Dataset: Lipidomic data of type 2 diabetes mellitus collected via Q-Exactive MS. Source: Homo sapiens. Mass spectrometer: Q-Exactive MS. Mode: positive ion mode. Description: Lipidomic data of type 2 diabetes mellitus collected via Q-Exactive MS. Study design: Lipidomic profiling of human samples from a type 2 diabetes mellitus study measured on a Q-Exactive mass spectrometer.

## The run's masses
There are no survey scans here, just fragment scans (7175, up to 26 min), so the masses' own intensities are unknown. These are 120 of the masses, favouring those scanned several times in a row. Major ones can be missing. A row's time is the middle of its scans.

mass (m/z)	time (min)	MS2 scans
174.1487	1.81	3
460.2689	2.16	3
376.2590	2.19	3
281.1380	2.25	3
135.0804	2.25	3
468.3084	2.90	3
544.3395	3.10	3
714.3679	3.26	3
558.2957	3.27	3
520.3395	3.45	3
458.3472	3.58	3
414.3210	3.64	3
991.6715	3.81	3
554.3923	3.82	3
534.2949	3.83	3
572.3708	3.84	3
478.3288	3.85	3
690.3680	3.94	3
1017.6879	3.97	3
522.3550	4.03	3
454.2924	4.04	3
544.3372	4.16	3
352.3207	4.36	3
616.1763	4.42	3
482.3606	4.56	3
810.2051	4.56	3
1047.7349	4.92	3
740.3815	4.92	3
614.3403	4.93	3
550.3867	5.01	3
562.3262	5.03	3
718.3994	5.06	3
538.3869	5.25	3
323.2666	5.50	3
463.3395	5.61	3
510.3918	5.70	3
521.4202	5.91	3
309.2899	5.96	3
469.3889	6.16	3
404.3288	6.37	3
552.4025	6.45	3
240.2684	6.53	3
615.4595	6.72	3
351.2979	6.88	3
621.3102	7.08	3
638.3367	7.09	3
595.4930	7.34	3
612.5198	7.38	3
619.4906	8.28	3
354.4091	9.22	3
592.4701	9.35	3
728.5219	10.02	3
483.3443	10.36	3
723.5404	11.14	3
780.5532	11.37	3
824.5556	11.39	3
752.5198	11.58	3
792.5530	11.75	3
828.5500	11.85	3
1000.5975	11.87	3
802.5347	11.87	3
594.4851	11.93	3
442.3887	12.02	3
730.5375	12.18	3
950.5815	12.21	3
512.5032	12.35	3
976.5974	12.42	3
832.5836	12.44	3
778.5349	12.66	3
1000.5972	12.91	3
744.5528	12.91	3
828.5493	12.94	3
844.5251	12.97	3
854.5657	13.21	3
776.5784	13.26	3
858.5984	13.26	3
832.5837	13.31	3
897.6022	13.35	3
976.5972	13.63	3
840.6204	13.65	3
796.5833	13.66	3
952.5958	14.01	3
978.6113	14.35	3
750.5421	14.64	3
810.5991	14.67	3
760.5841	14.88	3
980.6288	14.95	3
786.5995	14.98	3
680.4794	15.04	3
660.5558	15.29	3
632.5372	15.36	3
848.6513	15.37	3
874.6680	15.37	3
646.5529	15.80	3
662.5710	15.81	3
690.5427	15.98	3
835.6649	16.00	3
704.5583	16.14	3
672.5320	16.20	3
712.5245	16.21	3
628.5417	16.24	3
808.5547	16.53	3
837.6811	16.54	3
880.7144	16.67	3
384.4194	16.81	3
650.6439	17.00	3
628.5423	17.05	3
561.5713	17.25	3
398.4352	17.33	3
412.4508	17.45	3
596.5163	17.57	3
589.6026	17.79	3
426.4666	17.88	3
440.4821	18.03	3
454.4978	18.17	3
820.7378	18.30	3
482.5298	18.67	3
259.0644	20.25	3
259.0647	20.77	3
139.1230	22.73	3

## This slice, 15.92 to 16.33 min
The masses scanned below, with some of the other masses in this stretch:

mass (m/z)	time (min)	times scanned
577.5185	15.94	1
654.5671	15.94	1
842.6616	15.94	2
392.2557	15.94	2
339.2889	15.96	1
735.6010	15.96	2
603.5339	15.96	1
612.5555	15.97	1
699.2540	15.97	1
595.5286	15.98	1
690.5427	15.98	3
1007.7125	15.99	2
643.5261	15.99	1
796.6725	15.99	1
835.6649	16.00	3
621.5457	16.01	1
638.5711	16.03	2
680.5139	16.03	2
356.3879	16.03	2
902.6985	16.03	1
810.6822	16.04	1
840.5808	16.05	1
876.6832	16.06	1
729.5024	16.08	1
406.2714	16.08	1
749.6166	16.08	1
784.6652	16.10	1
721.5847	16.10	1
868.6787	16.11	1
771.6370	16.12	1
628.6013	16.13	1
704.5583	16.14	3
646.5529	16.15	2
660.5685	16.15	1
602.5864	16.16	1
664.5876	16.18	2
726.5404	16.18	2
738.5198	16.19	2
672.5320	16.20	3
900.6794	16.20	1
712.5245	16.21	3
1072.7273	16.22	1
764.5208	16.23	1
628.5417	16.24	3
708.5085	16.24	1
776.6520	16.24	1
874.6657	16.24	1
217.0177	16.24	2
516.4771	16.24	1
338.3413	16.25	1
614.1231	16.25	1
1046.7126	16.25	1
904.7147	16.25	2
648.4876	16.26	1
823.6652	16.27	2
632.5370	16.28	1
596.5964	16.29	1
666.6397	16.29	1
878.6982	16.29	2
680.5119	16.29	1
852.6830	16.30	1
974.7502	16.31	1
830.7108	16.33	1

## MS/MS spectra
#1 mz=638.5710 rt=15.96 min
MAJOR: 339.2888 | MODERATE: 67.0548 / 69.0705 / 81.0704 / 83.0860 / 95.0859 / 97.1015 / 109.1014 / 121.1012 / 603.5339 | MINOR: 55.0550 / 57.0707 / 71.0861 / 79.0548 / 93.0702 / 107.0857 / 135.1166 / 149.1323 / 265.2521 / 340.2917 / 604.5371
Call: diacylglycerol; DG 18:1_18:1; C39H72O5; [M+NH4]+.
Annotated peaks: 149.1323 C11H17+; 135.1166 C10H15+; 121.1012 C9H13+; 109.1014 C8H13+; 107.0857 C8H11+; 97.1015 C7H13+; 95.0859 C7H11+; 93.0702 C7H9+; 83.0860 C6H11+; 81.0704 C6H9+; 79.0548 C6H7+; 71.0861 C5H11+; 69.0705 C5H9+; 67.0548 C5H7+; 57.0707 C4H9+; 55.0550 C4H7+

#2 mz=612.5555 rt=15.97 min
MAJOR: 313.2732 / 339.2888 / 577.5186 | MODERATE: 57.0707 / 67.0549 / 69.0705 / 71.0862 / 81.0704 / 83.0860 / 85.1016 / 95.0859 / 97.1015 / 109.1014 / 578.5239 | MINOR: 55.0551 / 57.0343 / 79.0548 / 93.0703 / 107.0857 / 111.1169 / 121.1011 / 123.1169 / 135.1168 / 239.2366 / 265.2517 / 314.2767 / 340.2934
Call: DG 16:0_18:1, C37H70O5, [M+NH4]+; diacylglycerol by its class-specific fragments.
Annotated peaks: 577.5186 C37H69O4+; 239.2366 C16H31O+; 135.1168 C10H15+; 123.1169 C9H15+; 121.1011 C9H13+; 111.1169 C8H15+; 109.1014 C8H13+; 107.0857 C8H11+; 97.1015 C7H13+; 95.0859 C7H11+; 93.0703 C7H9+; 85.1016 C6H13+; 83.0860 C6H11+; 81.0704 C6H9+; 79.0548 C6H7+; 71.0862 C5H11+; 69.0705 C5H9+; 67.0549 C5H7+; 57.0707 C4H9+; 57.0343 C3H5O+; 55.0551 C4H7+

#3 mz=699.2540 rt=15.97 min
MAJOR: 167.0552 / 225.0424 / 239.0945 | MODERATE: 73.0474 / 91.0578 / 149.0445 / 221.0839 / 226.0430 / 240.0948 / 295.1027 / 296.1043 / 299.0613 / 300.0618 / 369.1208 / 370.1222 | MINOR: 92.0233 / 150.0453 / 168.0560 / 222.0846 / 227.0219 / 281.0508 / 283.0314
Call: Reads as siloxane background ion.

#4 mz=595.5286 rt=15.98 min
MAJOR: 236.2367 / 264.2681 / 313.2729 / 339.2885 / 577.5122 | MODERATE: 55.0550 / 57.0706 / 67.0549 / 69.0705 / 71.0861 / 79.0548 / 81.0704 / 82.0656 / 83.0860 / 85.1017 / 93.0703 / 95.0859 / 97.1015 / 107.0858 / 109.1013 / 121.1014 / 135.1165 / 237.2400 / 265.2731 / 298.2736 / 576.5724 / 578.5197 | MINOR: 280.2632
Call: Appears at about the same time as scan 2, and the two masses fit one molecule, C37H70O5, as [M+NH4]+ there and [M+H]+ here. So this ion is probably C37H71O5+.

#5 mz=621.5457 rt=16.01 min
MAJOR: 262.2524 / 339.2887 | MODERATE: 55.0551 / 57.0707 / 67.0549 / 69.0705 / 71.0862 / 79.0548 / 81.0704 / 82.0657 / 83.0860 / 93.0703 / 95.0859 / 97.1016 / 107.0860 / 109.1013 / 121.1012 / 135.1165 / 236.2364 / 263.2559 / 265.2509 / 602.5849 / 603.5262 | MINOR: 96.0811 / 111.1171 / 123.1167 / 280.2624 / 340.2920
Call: Elutes with scan 1, and the two masses fit one molecule, C39H72O5, as [M+NH4]+ there and [M+H]+ here. That would make the ion C39H73O5+.
Annotated peaks: 135.1165 C10H15+; 123.1167 C9H15+; 121.1012 C9H13+; 111.1171 C8H15+; 109.1013 C8H13+; 107.0860 C8H11+; 97.1016 C7H13+; 95.0859 C7H11+; 93.0703 C7H9+; 83.0860 C6H11+; 81.0704 C6H9+; 79.0548 C6H7+; 71.0862 C5H11+; 69.0705 C5H9+; 67.0549 C5H7+; 57.0707 C4H9+; 55.0551 C4H7+

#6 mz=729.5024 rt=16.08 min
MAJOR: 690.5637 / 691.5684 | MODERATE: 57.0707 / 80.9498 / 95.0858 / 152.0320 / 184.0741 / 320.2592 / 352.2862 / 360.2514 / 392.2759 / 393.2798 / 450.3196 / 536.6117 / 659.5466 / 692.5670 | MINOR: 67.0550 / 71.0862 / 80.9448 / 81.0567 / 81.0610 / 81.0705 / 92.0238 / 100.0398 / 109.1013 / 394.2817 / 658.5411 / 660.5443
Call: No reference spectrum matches. No confident formula. Low-mass fragments fit 109.1013 C8H13+, 100.0398 C4H6NO2+, 95.0858 C7H11+, 81.0705 C6H9+, 71.0862 C5H11+.

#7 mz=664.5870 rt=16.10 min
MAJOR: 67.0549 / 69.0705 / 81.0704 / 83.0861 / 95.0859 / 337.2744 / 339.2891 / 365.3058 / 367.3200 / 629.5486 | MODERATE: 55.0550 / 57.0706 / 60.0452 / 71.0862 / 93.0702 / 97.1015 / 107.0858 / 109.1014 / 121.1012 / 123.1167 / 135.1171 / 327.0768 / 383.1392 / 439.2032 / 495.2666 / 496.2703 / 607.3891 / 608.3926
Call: Ion formula C41H78NO5+; adduct and structure open. Likely class: Glycerolipids.
Annotated peaks: 365.3058 C23H41O3+; 339.2891 C21H39O3+; 337.2744 C21H37O3+; 135.1171 C10H15+; 123.1167 C9H15+; 121.1012 C9H13+; 109.1014 C8H13+; 107.0858 C8H11+; 97.1015 C7H13+; 95.0859 C7H11+; 93.0702 C7H9+; 83.0861 C6H11+; 81.0704 C6H9+; 71.0862 C5H11+; 69.0705 C5H9+; 67.0549 C5H7+; 57.0706 C4H9+; 55.0550 C4H7+

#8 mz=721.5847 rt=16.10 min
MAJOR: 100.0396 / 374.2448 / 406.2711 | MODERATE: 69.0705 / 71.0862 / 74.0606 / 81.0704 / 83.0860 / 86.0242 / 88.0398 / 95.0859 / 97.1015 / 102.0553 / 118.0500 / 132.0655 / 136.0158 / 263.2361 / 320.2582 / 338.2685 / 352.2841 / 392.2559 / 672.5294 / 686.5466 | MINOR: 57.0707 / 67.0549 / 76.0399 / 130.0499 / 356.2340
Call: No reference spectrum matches. No confident formula. Low-mass fragments fit 132.0655 C5H10NO3+, 130.0499 C5H8NO3+, 118.0500 C4H8NO3+, 102.0553 C4H8NO2+, 100.0396 C4H6NO2+, 97.1015 C7H13+, 95.0859 C7H11+, 88.0398 C3H6NO2+, 86.0242 C3H4NO2+, 83.0860 C6H11+, 81.0704 C6H9+, 76.0399 C2H6NO2+, 74.0606 C3H8NO+, 71.0862 C5H11+, 69.0705 C5H9+, 67.0549 C5H7+.

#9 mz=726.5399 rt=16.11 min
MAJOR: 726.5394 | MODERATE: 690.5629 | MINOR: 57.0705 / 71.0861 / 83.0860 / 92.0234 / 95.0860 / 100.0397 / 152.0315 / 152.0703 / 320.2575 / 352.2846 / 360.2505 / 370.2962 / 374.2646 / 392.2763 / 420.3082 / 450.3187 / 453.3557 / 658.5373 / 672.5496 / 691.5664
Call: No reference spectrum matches. No confident formula. Low-mass fragments fit 100.0397 C4H6NO2+, 95.0860 C7H11+.

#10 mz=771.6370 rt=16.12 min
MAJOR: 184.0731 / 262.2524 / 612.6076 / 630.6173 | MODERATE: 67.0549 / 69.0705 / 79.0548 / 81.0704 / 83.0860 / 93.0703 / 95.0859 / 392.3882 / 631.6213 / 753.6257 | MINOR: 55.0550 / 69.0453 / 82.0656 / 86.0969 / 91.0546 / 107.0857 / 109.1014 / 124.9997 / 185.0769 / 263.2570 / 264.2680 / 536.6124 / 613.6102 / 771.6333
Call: Ion formula C44H88N2O6P+; adduct and structure open.

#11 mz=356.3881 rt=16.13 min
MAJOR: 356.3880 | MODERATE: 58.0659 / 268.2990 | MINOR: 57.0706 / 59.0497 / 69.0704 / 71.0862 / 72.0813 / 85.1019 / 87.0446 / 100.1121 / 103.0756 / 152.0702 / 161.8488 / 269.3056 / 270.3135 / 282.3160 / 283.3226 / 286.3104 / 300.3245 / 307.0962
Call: Ion formula probably C23H50NO+.

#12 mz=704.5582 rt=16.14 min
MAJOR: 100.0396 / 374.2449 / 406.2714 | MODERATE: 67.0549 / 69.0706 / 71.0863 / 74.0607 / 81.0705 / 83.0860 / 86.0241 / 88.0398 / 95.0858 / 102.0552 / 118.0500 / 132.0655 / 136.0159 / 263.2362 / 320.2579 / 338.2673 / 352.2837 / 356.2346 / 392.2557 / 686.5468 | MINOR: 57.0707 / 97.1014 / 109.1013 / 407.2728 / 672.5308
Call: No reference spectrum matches. No confident formula. Low-mass fragments fit 132.0655 C5H10NO3+, 118.0500 C4H8NO3+, 109.1013 C8H13+, 102.0552 C4H8NO2+, 100.0396 C4H6NO2+, 97.1014 C7H13+, 95.0858 C7H11+, 88.0398 C3H6NO2+, 86.0241 C3H4NO2+, 83.0860 C6H11+, 81.0705 C6H9+, 74.0607 C3H8NO+, 69.0706 C5H9+, 67.0549 C5H7+.

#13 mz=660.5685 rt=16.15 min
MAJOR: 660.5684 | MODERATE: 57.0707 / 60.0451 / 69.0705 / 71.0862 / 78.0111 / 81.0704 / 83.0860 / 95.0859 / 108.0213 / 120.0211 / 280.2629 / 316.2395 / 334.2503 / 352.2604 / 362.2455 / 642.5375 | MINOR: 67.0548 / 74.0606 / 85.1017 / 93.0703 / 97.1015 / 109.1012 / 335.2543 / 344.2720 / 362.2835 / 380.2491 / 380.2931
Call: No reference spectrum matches. No confident formula. Low-mass fragments fit 109.1012 C8H13+, 97.1015 C7H13+, 95.0859 C7H11+, 93.0703 C7H9+, 85.1017 C6H13+, 83.0860 C6H11+, 81.0704 C6H9+, 74.0606 C3H8NO+, 71.0862 C5H11+, 69.0705 C5H9+, 67.0548 C5H7+.

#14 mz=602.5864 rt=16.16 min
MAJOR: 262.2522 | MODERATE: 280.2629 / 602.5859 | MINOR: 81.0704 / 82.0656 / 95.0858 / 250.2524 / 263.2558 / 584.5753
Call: Ion formula C40H76NO2+; adduct and structure open.

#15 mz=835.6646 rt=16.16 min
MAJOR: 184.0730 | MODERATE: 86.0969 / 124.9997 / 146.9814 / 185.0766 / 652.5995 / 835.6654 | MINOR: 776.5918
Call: Ion formula probably C47H93N2NaO6P+.
Annotated peaks: 835.6654 C47H93N2NaO6P+ precursor; 86.0969 C5H12N+

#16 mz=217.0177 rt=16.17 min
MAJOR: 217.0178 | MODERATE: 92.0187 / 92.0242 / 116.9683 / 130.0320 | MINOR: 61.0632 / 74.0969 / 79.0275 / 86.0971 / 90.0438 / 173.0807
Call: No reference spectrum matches. No confident formula. Low-mass fragments fit 92.0242 C4H2N3+.

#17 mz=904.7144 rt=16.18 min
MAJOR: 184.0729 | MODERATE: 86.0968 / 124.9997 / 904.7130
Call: C54H99NO7P+; most likely C54H98NO7P as [M+H]+. No structure assigned.
Annotated peaks: 904.7130 C54H99NO7P+ precursor; 184.0729 C5H15NO4P+; 124.9997 C2H6O4P+; 86.0968 C5H12N+

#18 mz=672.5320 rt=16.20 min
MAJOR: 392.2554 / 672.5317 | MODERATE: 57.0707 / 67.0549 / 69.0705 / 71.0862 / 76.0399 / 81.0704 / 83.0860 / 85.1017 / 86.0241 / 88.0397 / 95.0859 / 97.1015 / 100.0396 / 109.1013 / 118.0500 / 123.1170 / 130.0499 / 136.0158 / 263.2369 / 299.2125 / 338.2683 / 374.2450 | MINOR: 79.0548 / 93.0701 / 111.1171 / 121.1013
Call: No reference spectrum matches. No confident formula. Low-mass fragments fit 130.0499 C5H8NO3+, 123.1170 C9H15+, 121.1013 C9H13+, 118.0500 C4H8NO3+, 111.1171 C8H15+, 109.1013 C8H13+, 100.0396 C4H6NO2+, 97.1015 C7H13+, 95.0859 C7H11+, 93.0701 C7H9+, 88.0397 C3H6NO2+, 86.0241 C3H4NO2+, 85.1017 C6H13+, 83.0860 C6H11+, 81.0704 C6H9+, 79.0548 C6H7+, 76.0399 C2H6NO2+, 71.0862 C5H11+, 69.0705 C5H9+, 67.0549 C5H7+.

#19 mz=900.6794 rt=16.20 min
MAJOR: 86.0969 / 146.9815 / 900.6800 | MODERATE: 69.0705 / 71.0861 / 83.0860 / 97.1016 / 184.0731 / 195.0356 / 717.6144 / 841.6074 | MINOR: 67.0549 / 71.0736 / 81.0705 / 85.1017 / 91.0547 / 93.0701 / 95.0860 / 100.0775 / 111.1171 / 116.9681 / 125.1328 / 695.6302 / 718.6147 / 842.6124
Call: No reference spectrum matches. No confident formula. Neutral losses: C3H9N to 841.6074. Low-mass fragments fit 125.1328 C9H17+, 111.1171 C8H15+, 97.1016 C7H13+, 95.0860 C7H11+, 93.0701 C7H9+, 86.0969 C5H12N+, 85.1017 C6H13+, 83.0860 C6H11+, 81.0705 C6H9+, 71.0861 C5H11+, 69.0705 C5H9+, 67.0549 C5H7+.

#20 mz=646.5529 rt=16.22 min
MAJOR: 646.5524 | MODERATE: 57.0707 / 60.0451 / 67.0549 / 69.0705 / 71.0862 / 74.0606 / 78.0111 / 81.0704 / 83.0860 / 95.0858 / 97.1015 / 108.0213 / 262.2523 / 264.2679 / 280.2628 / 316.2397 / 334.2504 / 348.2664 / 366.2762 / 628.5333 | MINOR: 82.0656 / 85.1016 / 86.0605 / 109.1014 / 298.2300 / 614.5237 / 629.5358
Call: Ion formula probably C39H77KNO3+. This ion alone may not settle the call.
Annotated peaks: 646.5524 C39H77KNO3+ precursor; 348.2664 C20H39KNO+; 334.2504 C19H37KNO+; 109.1014 C8H13+; 108.0213 C4H7KN+; 97.1015 C7H13+; 95.0858 C7H11+; 86.0605 C4H8NO+; 85.1016 C6H13+; 83.0860 C6H11+; 82.0656 C5H8N+; 81.0704 C6H9+; 74.0606 C3H8NO+; 71.0862 C5H11+; 69.0705 C5H9+; 67.0549 C5H7+; 60.0451 C2H6NO+; 57.0707 C4H9+

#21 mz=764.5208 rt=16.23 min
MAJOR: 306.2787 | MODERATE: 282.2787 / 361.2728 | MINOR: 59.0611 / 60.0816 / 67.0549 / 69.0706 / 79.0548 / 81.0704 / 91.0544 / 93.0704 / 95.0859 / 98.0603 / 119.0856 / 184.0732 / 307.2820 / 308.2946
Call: Ion formula probably C43H75NO8P+.

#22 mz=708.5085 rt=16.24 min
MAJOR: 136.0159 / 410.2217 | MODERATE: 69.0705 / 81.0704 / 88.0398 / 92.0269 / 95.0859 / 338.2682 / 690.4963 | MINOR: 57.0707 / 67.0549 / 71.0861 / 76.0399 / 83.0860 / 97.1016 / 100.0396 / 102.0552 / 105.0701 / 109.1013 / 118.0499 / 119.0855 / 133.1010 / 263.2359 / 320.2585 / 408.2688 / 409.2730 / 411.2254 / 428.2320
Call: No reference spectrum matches. No confident formula. Low-mass fragments fit 118.0499 C4H8NO3+, 109.1013 C8H13+, 105.0701 C8H9+, 102.0552 C4H8NO2+, 100.0396 C4H6NO2+, 97.1016 C7H13+, 95.0859 C7H11+, 88.0398 C3H6NO2+, 83.0860 C6H11+, 81.0704 C6H9+, 76.0399 C2H6NO2+, 71.0861 C5H11+, 69.0705 C5H9+, 67.0549 C5H7+.

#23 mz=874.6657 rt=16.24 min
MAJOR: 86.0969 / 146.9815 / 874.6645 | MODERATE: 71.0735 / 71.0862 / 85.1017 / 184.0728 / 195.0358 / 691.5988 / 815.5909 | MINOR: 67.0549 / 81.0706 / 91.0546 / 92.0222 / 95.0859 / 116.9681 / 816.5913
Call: Ion formula probably C50H94NNaO7P+.
Annotated peaks: 874.6645 C50H94NNaO7P+ precursor; 146.9815 C2H5NaO4P+; 95.0859 C7H11+; 91.0546 C7H7+; 86.0969 C5H12N+; 85.1017 C6H13+; 81.0706 C6H9+; 71.0862 C5H11+; 67.0549 C5H7+

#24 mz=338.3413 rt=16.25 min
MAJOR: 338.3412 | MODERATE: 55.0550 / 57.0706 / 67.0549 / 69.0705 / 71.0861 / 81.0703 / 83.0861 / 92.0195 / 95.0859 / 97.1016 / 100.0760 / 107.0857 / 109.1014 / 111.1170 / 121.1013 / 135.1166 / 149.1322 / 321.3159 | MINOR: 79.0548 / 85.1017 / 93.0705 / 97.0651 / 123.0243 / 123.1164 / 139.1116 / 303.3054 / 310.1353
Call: Tentatively the lipid FA 22:1 amide (C22H43NO, [M+H]+).
Annotated peaks: 338.3412 C22H44NO+ precursor; 321.3159 C22H41O+; 303.3054 C22H39+; 149.1322 C11H17+; 139.1116 C9H15O+; 135.1166 C10H15+; 123.1164 C9H15+; 121.1013 C9H13+; 111.1170 C8H15+; 109.1014 C8H13+; 107.0857 C8H11+; 100.0760 C5H10NO+; 97.1016 C7H13+; 97.0651 C6H9O+; 95.0859 C7H11+; 93.0705 C7H9+; 85.1017 C6H13+; 83.0861 C6H11+; 81.0703 C6H9+; 79.0548 C6H7+; 71.0861 C5H11+; 69.0705 C5H9+; 67.0549 C5H7+; 57.0706 C4H9+; 55.0550 C4H7+

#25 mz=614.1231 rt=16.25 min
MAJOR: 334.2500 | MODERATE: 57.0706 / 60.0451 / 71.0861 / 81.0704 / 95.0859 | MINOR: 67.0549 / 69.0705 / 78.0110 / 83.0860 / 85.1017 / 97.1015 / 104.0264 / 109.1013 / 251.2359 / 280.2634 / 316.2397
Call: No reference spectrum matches. No confident formula. Low-mass fragments fit 109.1013 C8H13+, 95.0859 C7H11+, 85.1017 C6H13+, 83.0860 C6H11+, 81.0704 C6H9+, 71.0861 C5H11+, 69.0705 C5H9+, 67.0549 C5H7+.

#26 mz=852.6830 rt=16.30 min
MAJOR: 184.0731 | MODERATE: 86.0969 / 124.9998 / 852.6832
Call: ether phosphatidylcholine; PC O-42:4; C50H94NO7P; [M+H]+.
Annotated peaks: 852.6832 C50H95NO7P+ precursor; 184.0731 C5H15NO4P+; 124.9998 C2H6O4P+; 86.0969 C5H12N+

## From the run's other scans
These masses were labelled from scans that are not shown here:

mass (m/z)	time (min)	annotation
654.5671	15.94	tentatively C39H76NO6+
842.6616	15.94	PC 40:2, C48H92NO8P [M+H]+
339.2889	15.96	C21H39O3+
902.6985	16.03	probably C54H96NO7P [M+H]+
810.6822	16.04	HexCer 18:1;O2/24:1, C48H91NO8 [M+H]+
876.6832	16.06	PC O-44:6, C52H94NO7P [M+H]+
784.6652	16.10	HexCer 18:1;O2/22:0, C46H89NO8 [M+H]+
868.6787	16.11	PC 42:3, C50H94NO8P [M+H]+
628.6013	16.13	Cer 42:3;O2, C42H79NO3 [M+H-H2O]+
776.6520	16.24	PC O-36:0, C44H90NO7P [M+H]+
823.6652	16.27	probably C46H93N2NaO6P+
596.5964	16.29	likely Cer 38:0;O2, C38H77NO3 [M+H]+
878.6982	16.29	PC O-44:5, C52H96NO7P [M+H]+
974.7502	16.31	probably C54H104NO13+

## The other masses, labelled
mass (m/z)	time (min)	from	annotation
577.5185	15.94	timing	probably [M+H-H2O]+ of the molecule that gives 612.5555 (DG 16:0_18:1)
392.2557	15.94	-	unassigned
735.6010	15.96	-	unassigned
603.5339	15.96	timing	probably [M+H-H2O]+ of the molecule that gives 638.5711 (DG 18:1_18:1)
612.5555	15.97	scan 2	DG 16:0_18:1, C37H70O5 [M+NH4]+
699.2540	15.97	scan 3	probably a siloxane background ion
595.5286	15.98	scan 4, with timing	probably [M+H]+ of the molecule that gives 612.5555 (DG 16:0_18:1)
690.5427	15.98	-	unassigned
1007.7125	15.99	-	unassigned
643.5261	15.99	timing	probably [M+Na]+ of the molecule that gives 638.5711 (DG 18:1_18:1)
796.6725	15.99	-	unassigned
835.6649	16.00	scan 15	tentatively C47H93N2NaO6P+
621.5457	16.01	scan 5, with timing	probably [M+H]+ of the molecule that gives 638.5711 (DG 18:1_18:1)
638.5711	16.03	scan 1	DG 18:1_18:1, C39H72O5 [M+NH4]+
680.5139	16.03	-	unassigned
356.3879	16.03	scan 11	tentatively C23H50NO+
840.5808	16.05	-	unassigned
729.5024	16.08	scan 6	unassigned
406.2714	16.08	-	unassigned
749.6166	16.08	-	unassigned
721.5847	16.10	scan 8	unassigned
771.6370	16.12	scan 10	probably C44H88N2O6P+
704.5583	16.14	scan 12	unassigned
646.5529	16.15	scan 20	tentatively C39H77KNO3+
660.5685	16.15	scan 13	unassigned
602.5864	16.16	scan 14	probably C40H76NO2+
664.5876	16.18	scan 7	C41H78NO5+
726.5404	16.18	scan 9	unassigned
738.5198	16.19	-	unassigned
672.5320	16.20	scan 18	unassigned
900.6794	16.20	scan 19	unassigned
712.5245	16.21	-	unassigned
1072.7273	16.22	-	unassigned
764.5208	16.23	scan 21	tentatively C43H75NO8P+
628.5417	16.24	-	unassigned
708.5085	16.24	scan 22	unassigned
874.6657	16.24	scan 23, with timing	probably [M+Na]+ of the molecule that gives 852.6830 (PC O-42:4)
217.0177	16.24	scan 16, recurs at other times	unassigned (perhaps background, or a peak's tail)
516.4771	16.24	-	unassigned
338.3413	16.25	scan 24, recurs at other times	tentatively FA 22:1 amide, C22H43NO [M+H]+, usually a lab contaminant (perhaps background, or a peak's tail)
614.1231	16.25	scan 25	unassigned
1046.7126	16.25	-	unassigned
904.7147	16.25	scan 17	probably C54H98NO7P [M+H]+
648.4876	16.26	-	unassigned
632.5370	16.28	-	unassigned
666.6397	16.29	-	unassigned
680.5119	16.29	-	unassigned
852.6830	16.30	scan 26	PC O-42:4, C50H94NO7P [M+H]+
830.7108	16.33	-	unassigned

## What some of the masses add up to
- At 15.97 min, 3 masses probably come from one molecule, DG 16:0_18:1 (C37H70O5): 612.5555 [M+NH4]+, 595.5286 [M+H]+ and 577.5185 [M+H-H2O]+.
- At 16.03 min, 4 masses probably come from one molecule, DG 18:1_18:1 (C39H72O5): 638.5711 [M+NH4]+, 621.5457 [M+H]+, 643.5261 [M+Na]+ and 603.5339 [M+H-H2O]+.
- At 16.30 min, 2 masses probably come from one molecule, PC O-42:4 (C50H94NO7P): 852.6830 [M+H]+ and 874.6657 [M+Na]+.